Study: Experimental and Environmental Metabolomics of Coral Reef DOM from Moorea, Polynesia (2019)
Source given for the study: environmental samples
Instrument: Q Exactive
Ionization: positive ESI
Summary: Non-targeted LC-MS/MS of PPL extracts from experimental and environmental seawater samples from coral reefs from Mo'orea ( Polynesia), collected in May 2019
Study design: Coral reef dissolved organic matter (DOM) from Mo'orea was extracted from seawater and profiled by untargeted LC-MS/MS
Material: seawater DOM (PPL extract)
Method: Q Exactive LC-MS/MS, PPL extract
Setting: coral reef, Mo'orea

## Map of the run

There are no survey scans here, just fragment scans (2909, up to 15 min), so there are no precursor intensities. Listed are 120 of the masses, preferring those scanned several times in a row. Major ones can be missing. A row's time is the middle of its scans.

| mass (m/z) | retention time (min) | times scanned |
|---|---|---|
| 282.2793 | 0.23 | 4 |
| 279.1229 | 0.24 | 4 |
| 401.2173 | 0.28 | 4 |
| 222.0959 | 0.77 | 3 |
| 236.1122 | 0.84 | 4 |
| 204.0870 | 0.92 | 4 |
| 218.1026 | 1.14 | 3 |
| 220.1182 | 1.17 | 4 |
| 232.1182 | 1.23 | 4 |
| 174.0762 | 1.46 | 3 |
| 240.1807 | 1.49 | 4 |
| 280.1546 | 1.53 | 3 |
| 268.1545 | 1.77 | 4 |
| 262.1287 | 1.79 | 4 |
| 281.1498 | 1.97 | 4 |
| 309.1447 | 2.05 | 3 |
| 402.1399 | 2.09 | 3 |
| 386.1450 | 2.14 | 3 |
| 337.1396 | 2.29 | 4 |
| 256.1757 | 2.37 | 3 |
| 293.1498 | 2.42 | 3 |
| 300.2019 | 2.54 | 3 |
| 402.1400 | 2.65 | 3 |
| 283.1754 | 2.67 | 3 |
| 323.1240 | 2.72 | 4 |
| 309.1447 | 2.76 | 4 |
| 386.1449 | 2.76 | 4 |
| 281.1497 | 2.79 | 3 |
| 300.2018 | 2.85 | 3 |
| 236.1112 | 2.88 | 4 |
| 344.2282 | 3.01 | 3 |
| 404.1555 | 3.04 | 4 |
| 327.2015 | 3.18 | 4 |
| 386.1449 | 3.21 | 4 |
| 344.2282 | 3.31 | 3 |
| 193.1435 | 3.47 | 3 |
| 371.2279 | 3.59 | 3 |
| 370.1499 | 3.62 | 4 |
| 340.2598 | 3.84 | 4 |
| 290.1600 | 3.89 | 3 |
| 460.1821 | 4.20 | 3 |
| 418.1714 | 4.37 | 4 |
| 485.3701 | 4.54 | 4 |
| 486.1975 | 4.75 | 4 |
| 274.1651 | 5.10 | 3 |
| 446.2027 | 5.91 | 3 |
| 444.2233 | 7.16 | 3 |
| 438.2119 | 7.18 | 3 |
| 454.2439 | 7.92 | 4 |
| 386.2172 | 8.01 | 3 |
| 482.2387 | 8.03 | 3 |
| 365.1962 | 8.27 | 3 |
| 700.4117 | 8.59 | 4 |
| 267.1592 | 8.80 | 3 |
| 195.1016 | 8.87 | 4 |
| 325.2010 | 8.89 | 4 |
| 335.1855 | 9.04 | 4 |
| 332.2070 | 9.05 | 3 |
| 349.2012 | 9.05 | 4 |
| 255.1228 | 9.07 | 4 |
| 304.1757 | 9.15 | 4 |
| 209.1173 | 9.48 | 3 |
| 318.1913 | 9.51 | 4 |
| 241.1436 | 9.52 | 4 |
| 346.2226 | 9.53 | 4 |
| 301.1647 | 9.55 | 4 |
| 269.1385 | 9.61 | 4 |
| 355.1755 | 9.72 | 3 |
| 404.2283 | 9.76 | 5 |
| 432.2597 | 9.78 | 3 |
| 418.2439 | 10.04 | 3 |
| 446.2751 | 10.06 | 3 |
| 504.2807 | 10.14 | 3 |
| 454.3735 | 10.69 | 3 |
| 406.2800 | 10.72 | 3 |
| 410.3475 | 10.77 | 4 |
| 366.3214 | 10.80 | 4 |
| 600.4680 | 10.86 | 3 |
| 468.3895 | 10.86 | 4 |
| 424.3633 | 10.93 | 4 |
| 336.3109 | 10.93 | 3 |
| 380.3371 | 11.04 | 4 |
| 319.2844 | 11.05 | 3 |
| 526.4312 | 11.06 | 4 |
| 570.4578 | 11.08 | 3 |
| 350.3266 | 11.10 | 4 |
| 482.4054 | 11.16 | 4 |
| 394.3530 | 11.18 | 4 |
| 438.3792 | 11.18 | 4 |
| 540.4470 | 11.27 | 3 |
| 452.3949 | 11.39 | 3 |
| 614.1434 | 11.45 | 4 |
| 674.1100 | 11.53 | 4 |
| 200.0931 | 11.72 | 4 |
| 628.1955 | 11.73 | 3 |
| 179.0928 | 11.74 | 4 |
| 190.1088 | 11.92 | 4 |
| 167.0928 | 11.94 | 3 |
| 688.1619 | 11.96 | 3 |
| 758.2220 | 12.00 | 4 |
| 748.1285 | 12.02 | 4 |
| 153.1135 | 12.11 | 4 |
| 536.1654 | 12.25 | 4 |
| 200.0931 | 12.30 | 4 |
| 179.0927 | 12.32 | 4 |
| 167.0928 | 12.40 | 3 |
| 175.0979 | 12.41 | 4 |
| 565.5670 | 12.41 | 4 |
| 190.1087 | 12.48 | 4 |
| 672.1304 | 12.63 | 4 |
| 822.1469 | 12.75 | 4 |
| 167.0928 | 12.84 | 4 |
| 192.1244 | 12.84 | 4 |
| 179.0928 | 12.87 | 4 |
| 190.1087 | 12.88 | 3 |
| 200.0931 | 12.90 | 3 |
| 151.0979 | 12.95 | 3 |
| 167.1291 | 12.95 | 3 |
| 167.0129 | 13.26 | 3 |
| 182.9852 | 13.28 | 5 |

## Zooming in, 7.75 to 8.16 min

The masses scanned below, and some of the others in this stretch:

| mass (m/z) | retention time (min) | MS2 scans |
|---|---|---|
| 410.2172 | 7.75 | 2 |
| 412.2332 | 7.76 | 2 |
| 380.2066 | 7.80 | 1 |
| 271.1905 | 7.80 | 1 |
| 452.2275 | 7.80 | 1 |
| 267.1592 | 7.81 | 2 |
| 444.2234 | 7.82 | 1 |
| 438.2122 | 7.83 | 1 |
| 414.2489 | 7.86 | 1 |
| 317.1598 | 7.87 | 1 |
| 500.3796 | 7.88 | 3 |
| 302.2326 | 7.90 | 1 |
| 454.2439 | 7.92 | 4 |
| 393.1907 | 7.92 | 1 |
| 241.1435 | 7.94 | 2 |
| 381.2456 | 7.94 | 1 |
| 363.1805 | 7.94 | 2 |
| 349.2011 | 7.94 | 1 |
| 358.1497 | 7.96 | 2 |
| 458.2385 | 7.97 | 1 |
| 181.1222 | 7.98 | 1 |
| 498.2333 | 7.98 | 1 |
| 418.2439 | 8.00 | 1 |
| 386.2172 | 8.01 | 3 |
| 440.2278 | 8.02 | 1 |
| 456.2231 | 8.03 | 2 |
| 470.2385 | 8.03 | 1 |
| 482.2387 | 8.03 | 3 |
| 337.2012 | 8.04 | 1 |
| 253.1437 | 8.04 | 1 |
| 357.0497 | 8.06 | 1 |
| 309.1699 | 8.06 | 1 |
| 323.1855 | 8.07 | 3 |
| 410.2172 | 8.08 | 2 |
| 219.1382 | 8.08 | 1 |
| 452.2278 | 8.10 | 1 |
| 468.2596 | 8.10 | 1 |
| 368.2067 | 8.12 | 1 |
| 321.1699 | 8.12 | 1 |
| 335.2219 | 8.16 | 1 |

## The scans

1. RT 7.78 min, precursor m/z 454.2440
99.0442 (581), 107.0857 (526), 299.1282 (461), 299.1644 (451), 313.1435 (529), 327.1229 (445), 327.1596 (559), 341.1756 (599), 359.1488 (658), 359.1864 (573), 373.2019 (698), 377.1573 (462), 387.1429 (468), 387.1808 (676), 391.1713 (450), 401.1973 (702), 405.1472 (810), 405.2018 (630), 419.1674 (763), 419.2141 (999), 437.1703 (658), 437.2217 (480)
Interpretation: The ion is C23H36NO8+. Confidence 1.00.
Peaks: 99.0442 C5H7O2+ | 107.0857 C8H11+ | 327.1596 C20H23O4+ | 341.1756 C21H25O4+ | 359.1488 C20H23O6+ | 359.1864 C21H27O5+ | 373.2019 C22H29O5+ | 387.1808 C22H27O6+ | 401.1973 C23H29O6+

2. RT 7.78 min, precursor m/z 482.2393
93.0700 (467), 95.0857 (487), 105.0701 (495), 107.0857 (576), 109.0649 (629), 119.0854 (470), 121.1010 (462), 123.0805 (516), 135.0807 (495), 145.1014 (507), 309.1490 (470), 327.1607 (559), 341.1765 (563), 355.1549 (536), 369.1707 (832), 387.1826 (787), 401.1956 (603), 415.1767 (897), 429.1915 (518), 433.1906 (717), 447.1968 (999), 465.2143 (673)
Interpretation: The ion is C24H36NO9+. This scan alone may not settle the call. Confidence 0.94.
Peaks: 93.0700 C7H9+ | 95.0857 C7H11+ | 105.0701 C8H9+ | 107.0857 C8H11+ | 109.0649 C7H9O+ | 119.0854 C9H11+ | 121.1010 C9H13+ | 123.0805 C8H11O+ | 135.0807 C9H11O+ | 145.1014 C11H13+ | 355.1549 C21H23O5+ | 369.1707 C22H25O5+ | 401.1956 C23H29O6+ | 415.1767 C23H27O7+ | 429.1915 C24H29O7+

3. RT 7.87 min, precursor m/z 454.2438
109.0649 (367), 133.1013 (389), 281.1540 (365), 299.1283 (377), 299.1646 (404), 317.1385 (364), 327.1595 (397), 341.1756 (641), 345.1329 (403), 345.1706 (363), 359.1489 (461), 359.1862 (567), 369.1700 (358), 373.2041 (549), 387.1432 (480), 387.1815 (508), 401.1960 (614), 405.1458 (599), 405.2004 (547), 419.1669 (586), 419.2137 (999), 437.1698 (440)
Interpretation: C23H36NO8+; most likely C23H32O8 as [M+NH4]+. No structure assigned. Confidence 0.97.
Peaks: 109.0649 C7H9O+ | 133.1013 C10H13+ | 327.1595 C20H23O4+ | 341.1756 C21H25O4+ | 345.1706 C20H25O5+ | 359.1489 C20H23O6+ | 359.1862 C21H27O5+ | 369.1700 C22H25O5+ | 387.1815 C22H27O6+ | 401.1960 C23H29O6+

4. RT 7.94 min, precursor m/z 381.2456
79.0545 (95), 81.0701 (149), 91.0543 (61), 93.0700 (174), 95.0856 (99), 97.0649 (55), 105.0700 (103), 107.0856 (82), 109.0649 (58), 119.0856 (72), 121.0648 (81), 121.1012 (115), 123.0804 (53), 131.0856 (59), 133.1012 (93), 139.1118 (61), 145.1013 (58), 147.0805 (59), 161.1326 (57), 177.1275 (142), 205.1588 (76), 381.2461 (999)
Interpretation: Formula candidates: C22H37O3S+ 0.53. If C22H37O3S+: assigned product ions: 205.1588 C14H21O+, 177.1275 C12H17O+, 161.1326 C12H17+, 147.0805 C10H11O+, 145.1013 C11H13+, 139.1118 C9H15O+, 133.1012 C10H13+, 131.0856 C10H11+, 123.0804 C8H11O+, 121.1012 C9H13+, 121.0648 C8H9O+, 119.0856 C9H11+, 109.0649 C7H9O+, 107.0856 C8H11+, 105.0700 C8H9+, 97.0649 C6H9O+, 95.0856 C7H11+, 93.0700 C7H9+, 91.0543 C7H7+, 81.0701 C6H9+, 79.0545 C6H7+.

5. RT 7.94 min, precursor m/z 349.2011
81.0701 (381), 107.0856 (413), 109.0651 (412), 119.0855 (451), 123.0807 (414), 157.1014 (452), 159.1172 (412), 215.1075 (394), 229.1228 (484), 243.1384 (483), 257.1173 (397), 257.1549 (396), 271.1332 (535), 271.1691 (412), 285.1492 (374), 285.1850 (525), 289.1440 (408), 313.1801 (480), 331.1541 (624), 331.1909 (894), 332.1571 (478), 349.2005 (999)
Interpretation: C20H29O5+; most likely C20H28O5 as [M+H]+. No structure assigned. Confidence 0.88.
Peaks: 81.0701 C6H9+ | 107.0856 C8H11+ | 109.0651 C7H9O+ | 119.0855 C9H11+ | 123.0807 C8H11O+ | 157.1014 C12H13+ | 159.1172 C12H15+ | 215.1075 C14H15O2+ | 229.1228 C15H17O2+ | 243.1384 C16H19O2+ | 257.1549 C17H21O2+ | 271.1332 C17H19O3+ | 271.1691 C18H23O2+ | 285.1492 C18H21O3+ | 285.1850 C19H25O2+ | 289.1440 C17H21O4+ | 313.1801 C20H25O3+ | 331.1909 C20H27O4+ | 349.2005 C20H29O5+ precursor

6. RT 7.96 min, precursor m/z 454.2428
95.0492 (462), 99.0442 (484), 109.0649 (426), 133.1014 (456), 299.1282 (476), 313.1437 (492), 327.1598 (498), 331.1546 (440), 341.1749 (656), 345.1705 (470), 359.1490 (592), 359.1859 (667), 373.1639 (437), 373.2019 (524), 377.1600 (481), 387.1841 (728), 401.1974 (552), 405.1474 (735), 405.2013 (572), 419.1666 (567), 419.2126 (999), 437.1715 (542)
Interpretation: The ion is C23H36NO8+. Confidence 0.99.
Peaks: 95.0492 C6H7O+ | 99.0442 C5H7O2+ | 109.0649 C7H9O+ | 133.1014 C10H13+ | 327.1598 C20H23O4+ | 341.1749 C21H25O4+ | 345.1705 C20H25O5+ | 359.1490 C20H23O6+ | 359.1859 C21H27O5+ | 373.1639 C21H25O6+ | 373.2019 C22H29O5+ | 377.1600 C20H25O7+ | 401.1974 C23H29O6+

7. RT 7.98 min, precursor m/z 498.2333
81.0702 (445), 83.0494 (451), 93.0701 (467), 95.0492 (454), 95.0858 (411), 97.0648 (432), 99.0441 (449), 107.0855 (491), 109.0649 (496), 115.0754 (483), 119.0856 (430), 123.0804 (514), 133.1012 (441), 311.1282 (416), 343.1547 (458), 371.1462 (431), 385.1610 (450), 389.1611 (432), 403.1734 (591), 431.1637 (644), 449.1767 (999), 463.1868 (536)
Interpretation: C24H36NO10+; most likely C24H32O10 as [M+NH4]+. No structure assigned. Confidence 0.95.
Peaks: 81.0702 C6H9+ | 83.0494 C5H7O+ | 93.0701 C7H9+ | 95.0492 C6H7O+ | 95.0858 C7H11+ | 97.0648 C6H9O+ | 99.0441 C5H7O2+ | 107.0855 C8H11+ | 109.0649 C7H9O+ | 115.0754 C6H11O2+ | 119.0856 C9H11+ | 123.0804 C8H11O+ | 133.1012 C10H13+ | 389.1611 C21H25O7+

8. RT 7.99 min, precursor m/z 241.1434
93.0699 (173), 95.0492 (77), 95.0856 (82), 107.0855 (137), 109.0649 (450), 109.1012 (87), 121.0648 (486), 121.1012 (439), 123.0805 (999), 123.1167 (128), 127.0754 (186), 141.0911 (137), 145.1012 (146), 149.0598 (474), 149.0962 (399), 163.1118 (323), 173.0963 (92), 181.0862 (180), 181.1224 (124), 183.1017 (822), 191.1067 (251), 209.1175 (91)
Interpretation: The ion is C13H21O4+. Confidence 1.00.
Peaks: 93.0699 C7H9+ | 95.0492 C6H7O+ | 95.0856 C7H11+ | 107.0855 C8H11+ | 109.0649 C7H9O+ | 109.1012 C8H13+ | 121.0648 C8H9O+ | 121.1012 C9H13+ | 123.0805 C8H11O+ | 123.1167 C9H15+ | 127.0754 C7H11O2+ | 141.0911 C8H13O2+ | 145.1012 C11H13+ | 149.0962 C10H13O+ | 163.1118 C11H15O+ | 173.0963 C12H13O+ | 181.0862 C10H13O3+ | 181.1224 C11H17O2+ | 183.1017 C10H15O3+ | 191.1067 C12H15O2+ | 209.1175 C12H17O3+

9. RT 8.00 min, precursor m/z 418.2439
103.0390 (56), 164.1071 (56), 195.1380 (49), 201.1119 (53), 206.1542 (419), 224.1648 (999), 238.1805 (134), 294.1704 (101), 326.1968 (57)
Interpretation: Tentative composition C20H36NO8+. Confidence 0.74.
Peaks: 103.0390 C4H7O3+ | 164.1071 C10H14NO+ | 195.1380 C12H19O2+ | 201.1119 C10H17O4+ | 206.1542 C13H20NO+ | 224.1648 C13H22NO2+ | 238.1805 C14H24NO2+ | 326.1968 C17H28NO5+

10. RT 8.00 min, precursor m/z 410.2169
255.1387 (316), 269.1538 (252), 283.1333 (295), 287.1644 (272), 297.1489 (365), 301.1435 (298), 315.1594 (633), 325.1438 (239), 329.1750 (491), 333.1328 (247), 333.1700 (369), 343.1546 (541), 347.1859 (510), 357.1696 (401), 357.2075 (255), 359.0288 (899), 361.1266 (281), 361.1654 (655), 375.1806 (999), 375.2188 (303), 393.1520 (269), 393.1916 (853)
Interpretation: C21H32NO7+; most likely C21H28O7 as [M+NH4]+. No structure assigned. Confidence 0.94.
Peaks: 269.1538 C18H21O2+ | 283.1333 C18H19O3+ | 287.1644 C18H23O3+ | 297.1489 C19H21O3+ | 301.1435 C18H21O4+ | 315.1594 C19H23O4+ | 325.1438 C20H21O4+ | 329.1750 C20H25O4+ | 333.1328 C18H21O6+ | 333.1700 C19H25O5+ | 343.1546 C20H23O5+ | 347.1859 C20H27O5+ | 357.1696 C21H25O5+ | 361.1654 C20H25O6+ | 375.1806 C21H27O6+ | 393.1916 C21H29O7+

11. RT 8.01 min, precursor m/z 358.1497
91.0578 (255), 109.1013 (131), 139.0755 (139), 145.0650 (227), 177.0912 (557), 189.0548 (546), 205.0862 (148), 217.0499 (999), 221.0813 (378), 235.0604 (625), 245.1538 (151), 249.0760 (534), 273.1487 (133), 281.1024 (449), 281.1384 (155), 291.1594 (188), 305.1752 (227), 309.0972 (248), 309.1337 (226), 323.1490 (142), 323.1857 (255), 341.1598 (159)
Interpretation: C16H24NO8+; most likely C16H20O8 as [M+NH4]+. No structure assigned. Confidence 0.93. Likely class: Carboxylic acids and derivatives.
Peaks: 109.1013 C8H13+ | 139.0755 C8H11O2+ | 145.0650 C10H9O+ | 177.0912 C11H13O2+ | 189.0548 C11H9O3+ | 205.0862 C12H13O3+ | 221.0813 C12H13O4+ | 249.0760 C13H13O5+ | 281.1024 C14H17O6+ | 281.1384 C15H21O5+ | 309.0972 C15H17O7+

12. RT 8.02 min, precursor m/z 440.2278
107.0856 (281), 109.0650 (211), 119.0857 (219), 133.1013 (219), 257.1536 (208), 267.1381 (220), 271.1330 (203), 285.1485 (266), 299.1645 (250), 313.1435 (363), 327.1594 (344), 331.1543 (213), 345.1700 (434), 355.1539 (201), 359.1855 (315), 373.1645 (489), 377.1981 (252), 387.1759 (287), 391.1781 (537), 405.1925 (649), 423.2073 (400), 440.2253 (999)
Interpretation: Small ions: 133.1013 C10H13+, 119.0857 C9H11+, 109.0650 C7H9O+, 107.0856 C8H11+.

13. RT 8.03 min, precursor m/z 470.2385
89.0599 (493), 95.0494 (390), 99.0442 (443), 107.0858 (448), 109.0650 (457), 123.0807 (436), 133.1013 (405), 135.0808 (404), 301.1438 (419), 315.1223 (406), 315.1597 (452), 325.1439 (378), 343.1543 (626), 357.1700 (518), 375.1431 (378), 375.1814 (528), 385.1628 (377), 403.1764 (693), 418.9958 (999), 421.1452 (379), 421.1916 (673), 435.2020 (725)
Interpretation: C23H36NO9+; most likely C23H32O9 as [M+NH4]+. No structure assigned. Confidence 0.97.
Peaks: 89.0599 C4H9O2+ | 95.0494 C6H7O+ | 99.0442 C5H7O2+ | 107.0858 C8H11+ | 109.0650 C7H9O+ | 123.0807 C8H11O+ | 133.1013 C10H13+ | 135.0808 C9H11O+ | 325.1439 C20H21O4+ | 343.1543 C20H23O5+ | 357.1700 C21H25O5+ | 375.1431 C20H23O7+ | 375.1814 C21H27O6+ | 403.1764 C22H27O7+ | 435.2020 C23H31O8+

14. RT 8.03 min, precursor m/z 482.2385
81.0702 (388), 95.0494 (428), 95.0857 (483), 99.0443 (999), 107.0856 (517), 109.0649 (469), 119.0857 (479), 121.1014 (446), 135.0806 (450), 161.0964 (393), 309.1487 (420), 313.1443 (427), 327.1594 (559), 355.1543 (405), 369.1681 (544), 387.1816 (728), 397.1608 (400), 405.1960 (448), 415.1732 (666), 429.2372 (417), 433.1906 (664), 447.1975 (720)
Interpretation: The ion is C24H36NO9+. Confidence 1.00.
Peaks: 81.0702 C6H9+ | 95.0494 C6H7O+ | 95.0857 C7H11+ | 99.0443 C5H7O2+ | 107.0856 C8H11+ | 109.0649 C7H9O+ | 119.0857 C9H11+ | 121.1014 C9H13+ | 135.0806 C9H11O+ | 161.0964 C11H13O+ | 355.1543 C21H23O5+ | 387.1816 C22H27O6+ | 429.2372 C21H35NO8+•

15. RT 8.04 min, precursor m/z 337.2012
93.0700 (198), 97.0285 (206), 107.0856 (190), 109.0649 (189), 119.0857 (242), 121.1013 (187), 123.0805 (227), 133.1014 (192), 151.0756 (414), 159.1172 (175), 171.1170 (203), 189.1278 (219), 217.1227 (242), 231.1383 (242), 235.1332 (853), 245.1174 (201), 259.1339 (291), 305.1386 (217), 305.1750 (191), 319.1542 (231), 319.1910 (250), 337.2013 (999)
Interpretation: The ion is C19H29O5+. Confidence 0.99.
Peaks: 93.0700 C7H9+ | 97.0285 C5H5O2+ | 107.0856 C8H11+ | 109.0649 C7H9O+ | 119.0857 C9H11+ | 121.1013 C9H13+ | 123.0805 C8H11O+ | 133.1014 C10H13+ | 151.0756 C9H11O2+ | 159.1172 C12H15+ | 171.1170 C13H15+ | 189.1278 C13H17O+ | 217.1227 C14H17O2+ | 231.1383 C15H19O2+ | 235.1332 C14H19O3+ | 259.1339 C16H19O3+ | 305.1750 C18H25O4+ | 319.1910 C19H27O4+ | 337.2013 C19H29O5+ precursor

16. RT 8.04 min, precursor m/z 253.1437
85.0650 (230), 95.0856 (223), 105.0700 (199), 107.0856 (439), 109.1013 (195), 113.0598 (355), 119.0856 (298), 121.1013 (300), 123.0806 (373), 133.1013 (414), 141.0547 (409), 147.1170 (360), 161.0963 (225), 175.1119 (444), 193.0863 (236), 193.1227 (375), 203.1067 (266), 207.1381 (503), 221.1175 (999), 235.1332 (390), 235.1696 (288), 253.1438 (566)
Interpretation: The ion is C14H21O4+. Confidence 1.00.
Peaks: 85.0650 C5H9O+ | 95.0856 C7H11+ | 105.0700 C8H9+ | 107.0856 C8H11+ | 109.1013 C8H13+ | 113.0598 C6H9O2+ | 119.0856 C9H11+ | 121.1013 C9H13+ | 123.0806 C8H11O+ | 133.1013 C10H13+ | 141.0547 C7H9O3+ | 147.1170 C11H15+ | 161.0963 C11H13O+ | 175.1119 C12H15O+ | 193.0863 C11H13O3+ | 193.1227 C12H17O2+ | 203.1067 C13H15O2+ | 207.1381 C13H19O2+ | 221.1175 C13H17O3+ | 235.1332 C14H19O3+ | 253.1438 C14H21O4+ precursor

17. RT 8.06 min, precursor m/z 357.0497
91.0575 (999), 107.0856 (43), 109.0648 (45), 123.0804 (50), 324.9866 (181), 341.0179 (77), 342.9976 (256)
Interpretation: Formula candidates: C15H18ClN2O2S2+ 0.71; C12H13N4O7S+ 0.11. If right, neutral C15H17ClN2O2S2, [M+H]+. If C15H18ClN2O2S2+: peaks explained: 341.0179 C14H14ClN2O2S2+, 123.0804 C8H11O+, 109.0648 C7H9O+, 107.0856 C8H11+, 91.0575 C4H11S+.

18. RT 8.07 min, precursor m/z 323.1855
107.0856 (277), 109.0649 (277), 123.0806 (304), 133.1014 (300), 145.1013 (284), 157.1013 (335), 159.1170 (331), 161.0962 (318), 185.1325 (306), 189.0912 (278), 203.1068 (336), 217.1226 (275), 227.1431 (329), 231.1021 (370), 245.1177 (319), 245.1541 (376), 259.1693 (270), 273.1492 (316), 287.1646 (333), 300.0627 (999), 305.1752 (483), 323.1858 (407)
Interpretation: C18H27O5+; most likely C18H26O5 as [M+H]+. No structure assigned. Confidence 0.72.
Peaks: 107.0856 C8H11+ | 109.0649 C7H9O+ | 123.0806 C8H11O+ | 133.1014 C10H13+ | 145.1013 C11H13+ | 157.1013 C12H13+ | 159.1170 C12H15+ | 161.0962 C11H13O+ | 185.1325 C14H17+ | 189.0912 C12H13O2+ | 203.1068 C13H15O2+ | 217.1226 C14H17O2+ | 227.1431 C16H19O+ | 245.1177 C15H17O3+ | 245.1541 C16H21O2+ | 259.1693 C17H23O2+ | 273.1492 C17H21O3+ | 287.1646 C18H23O3+ | 305.1752 C18H25O4+ | 323.1858 C18H27O5+ precursor

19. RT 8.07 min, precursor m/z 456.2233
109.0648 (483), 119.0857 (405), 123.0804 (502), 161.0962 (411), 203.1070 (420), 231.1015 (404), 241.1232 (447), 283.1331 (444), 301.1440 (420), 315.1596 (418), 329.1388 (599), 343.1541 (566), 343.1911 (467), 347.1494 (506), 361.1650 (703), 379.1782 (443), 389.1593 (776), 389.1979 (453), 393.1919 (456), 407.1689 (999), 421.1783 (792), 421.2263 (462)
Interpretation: C22H34NO9+; most likely C22H30O9 as [M+NH4]+. No structure assigned. Confidence 0.96.
Peaks: 109.0648 C7H9O+ | 119.0857 C9H11+ | 123.0804 C8H11O+ | 161.0962 C11H13O+ | 203.1070 C13H15O2+ | 231.1015 C14H15O3+ | 241.1232 C16H17O2+ | 315.1596 C19H23O4+ | 329.1388 C19H21O5+ | 343.1541 C20H23O5+ | 343.1911 C21H27O4+ | 347.1494 C19H23O6+ | 361.1650 C20H25O6+ | 389.1593 C21H25O7+ | 393.1919 C21H29O7+

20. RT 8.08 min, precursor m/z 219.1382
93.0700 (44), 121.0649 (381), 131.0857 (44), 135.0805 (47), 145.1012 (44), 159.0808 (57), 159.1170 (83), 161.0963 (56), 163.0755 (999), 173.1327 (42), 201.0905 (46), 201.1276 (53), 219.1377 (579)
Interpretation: The ion is C14H19O2+. Confidence 1.00.
Peaks: 93.0700 C7H9+ | 121.0649 C8H9O+ | 131.0857 C10H11+ | 135.0805 C9H11O+ | 145.1012 C11H13+ | 159.0808 C11H11O+ | 159.1170 C12H15+ | 161.0963 C11H13O+ | 163.0755 C10H11O2+ | 173.1327 C13H17+ | 201.1276 C14H17O+ | 219.1377 C14H19O2+ precursor

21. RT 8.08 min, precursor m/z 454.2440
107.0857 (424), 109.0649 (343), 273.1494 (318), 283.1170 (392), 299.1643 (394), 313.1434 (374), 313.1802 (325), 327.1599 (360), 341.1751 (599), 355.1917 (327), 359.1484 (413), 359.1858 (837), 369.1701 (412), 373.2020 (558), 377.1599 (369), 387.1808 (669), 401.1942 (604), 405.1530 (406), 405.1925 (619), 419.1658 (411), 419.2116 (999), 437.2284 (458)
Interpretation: C23H36NO8+; most likely C23H32O8 as [M+NH4]+. No structure assigned. Confidence 0.96.
Peaks: 107.0857 C8H11+ | 109.0649 C7H9O+ | 273.1494 C17H21O3+ | 283.1170 C14H19O6+ | 313.1802 C20H25O3+ | 327.1599 C20H23O4+ | 341.1751 C21H25O4+ | 355.1917 C22H27O4+ | 359.1484 C20H23O6+ | 359.1858 C21H27O5+ | 369.1701 C22H25O5+ | 373.2020 C22H29O5+ | 377.1599 C20H25O7+ | 387.1808 C22H27O6+ | 405.1925 C22H29O7+

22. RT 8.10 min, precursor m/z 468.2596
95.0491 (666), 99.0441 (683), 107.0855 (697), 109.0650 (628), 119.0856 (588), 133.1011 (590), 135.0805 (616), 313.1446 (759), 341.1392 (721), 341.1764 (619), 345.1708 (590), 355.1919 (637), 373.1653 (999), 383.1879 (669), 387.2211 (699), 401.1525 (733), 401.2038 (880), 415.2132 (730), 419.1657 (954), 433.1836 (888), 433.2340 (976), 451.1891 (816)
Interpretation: The ion is C24H38NO8+. Confidence 0.99.
Peaks: 95.0491 C6H7O+ | 99.0441 C5H7O2+ | 107.0855 C8H11+ | 109.0650 C7H9O+ | 119.0856 C9H11+ | 133.1011 C10H13+ | 135.0805 C9H11O+ | 355.1919 C22H27O4+ | 373.1653 C21H25O6+ | 401.2038 C19H31NO8+• | 415.2132 C24H31O6+

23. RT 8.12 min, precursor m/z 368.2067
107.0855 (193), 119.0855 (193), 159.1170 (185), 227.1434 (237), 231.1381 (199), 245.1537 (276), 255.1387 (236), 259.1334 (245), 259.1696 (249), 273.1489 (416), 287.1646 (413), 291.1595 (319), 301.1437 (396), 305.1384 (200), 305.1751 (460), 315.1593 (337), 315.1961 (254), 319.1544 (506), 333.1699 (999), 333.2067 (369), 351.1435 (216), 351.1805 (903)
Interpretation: C19H30NO6+; most likely C19H26O6 as [M+NH4]+. No structure assigned. Confidence 0.99.
Peaks: 107.0855 C8H11+ | 119.0855 C9H11+ | 159.1170 C12H15+ | 227.1434 C16H19O+ | 231.1381 C15H19O2+ | 245.1537 C16H21O2+ | 255.1387 C17H19O2+ | 259.1334 C16H19O3+ | 259.1696 C17H23O2+ | 273.1489 C17H21O3+ | 287.1646 C18H23O3+ | 291.1595 C17H23O4+ | 301.1437 C18H21O4+ | 305.1384 C17H21O5+ | 305.1751 C18H25O4+ | 315.1593 C19H23O4+ | 319.1544 C18H23O5+ | 333.1699 C19H25O5+ | 351.1805 C19H27O6+

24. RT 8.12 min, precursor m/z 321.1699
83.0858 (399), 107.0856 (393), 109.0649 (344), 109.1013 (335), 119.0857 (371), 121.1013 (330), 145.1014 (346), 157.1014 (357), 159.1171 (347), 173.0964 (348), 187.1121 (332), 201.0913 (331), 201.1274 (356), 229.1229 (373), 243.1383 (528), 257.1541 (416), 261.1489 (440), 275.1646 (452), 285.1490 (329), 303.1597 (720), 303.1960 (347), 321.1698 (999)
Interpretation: The ion is C18H25O5+. Confidence 1.00.
Peaks: 83.0858 C6H11+ | 107.0856 C8H11+ | 109.0649 C7H9O+ | 109.1013 C8H13+ | 119.0857 C9H11+ | 121.1013 C9H13+ | 145.1014 C11H13+ | 157.1014 C12H13+ | 159.1171 C12H15+ | 173.0964 C12H13O+ | 187.1121 C13H15O+ | 201.0913 C13H13O2+ | 201.1274 C14H17O+ | 229.1229 C15H17O2+ | 243.1383 C16H19O2+ | 257.1541 C17H21O2+ | 261.1489 C16H21O3+ | 275.1646 C17H23O3+ | 285.1490 C18H21O3+ | 303.1597 C18H23O4+ | 321.1698 C18H25O5+ precursor

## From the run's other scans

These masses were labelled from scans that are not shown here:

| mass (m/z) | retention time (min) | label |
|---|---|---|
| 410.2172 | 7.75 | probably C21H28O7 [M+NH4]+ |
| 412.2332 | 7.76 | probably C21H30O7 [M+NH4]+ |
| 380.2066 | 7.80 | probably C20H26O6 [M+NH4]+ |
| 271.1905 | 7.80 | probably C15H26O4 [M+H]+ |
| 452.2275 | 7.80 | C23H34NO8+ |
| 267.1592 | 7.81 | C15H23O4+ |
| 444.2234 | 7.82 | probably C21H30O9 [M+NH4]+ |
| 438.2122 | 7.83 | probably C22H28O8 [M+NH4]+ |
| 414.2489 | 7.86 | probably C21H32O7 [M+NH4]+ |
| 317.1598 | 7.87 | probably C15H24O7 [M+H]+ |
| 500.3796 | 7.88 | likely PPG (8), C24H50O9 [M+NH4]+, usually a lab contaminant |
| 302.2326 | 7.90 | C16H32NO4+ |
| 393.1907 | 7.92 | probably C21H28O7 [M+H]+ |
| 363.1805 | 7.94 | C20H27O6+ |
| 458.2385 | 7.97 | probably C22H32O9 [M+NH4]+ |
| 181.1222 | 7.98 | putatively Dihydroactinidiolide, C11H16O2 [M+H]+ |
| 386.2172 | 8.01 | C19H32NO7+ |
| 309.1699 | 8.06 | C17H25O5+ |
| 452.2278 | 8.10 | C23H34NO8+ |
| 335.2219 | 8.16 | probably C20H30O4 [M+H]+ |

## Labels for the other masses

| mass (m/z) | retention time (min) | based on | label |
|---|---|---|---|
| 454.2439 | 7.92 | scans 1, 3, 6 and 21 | probably C23H32O8 [M+NH4]+ |
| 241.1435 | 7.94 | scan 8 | C13H21O4+ |
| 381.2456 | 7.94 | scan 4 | unassigned |
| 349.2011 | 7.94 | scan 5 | probably C20H28O5 [M+H]+ |
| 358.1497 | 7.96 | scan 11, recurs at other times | probably C16H20O8 [M+NH4]+ (perhaps background, or a peak's tail) |
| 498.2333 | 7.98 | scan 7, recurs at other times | probably C24H32O10 [M+NH4]+ (perhaps background, or a peak's tail) |
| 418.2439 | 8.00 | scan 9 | tentatively C20H36NO8+ |
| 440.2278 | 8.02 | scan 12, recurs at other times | unassigned (perhaps background, or a peak's tail) |
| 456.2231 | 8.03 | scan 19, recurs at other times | probably C22H30O9 [M+NH4]+ (perhaps background, or a peak's tail) |
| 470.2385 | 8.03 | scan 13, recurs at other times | probably C23H32O9 [M+NH4]+ (perhaps background, or a peak's tail) |
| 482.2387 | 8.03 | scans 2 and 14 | probably C24H36NO9+ |
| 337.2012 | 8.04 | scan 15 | C19H29O5+ |
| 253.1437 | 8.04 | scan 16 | C14H21O4+ |
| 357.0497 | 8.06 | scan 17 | unassigned |
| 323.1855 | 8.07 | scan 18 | probably C18H26O5 [M+H]+ |
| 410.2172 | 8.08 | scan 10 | probably C21H28O7 [M+NH4]+ |
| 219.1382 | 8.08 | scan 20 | C14H19O2+ |
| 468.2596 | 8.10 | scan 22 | C24H38NO8+ |
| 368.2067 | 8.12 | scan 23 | probably C19H26O6 [M+NH4]+ |
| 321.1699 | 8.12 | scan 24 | C18H25O5+ |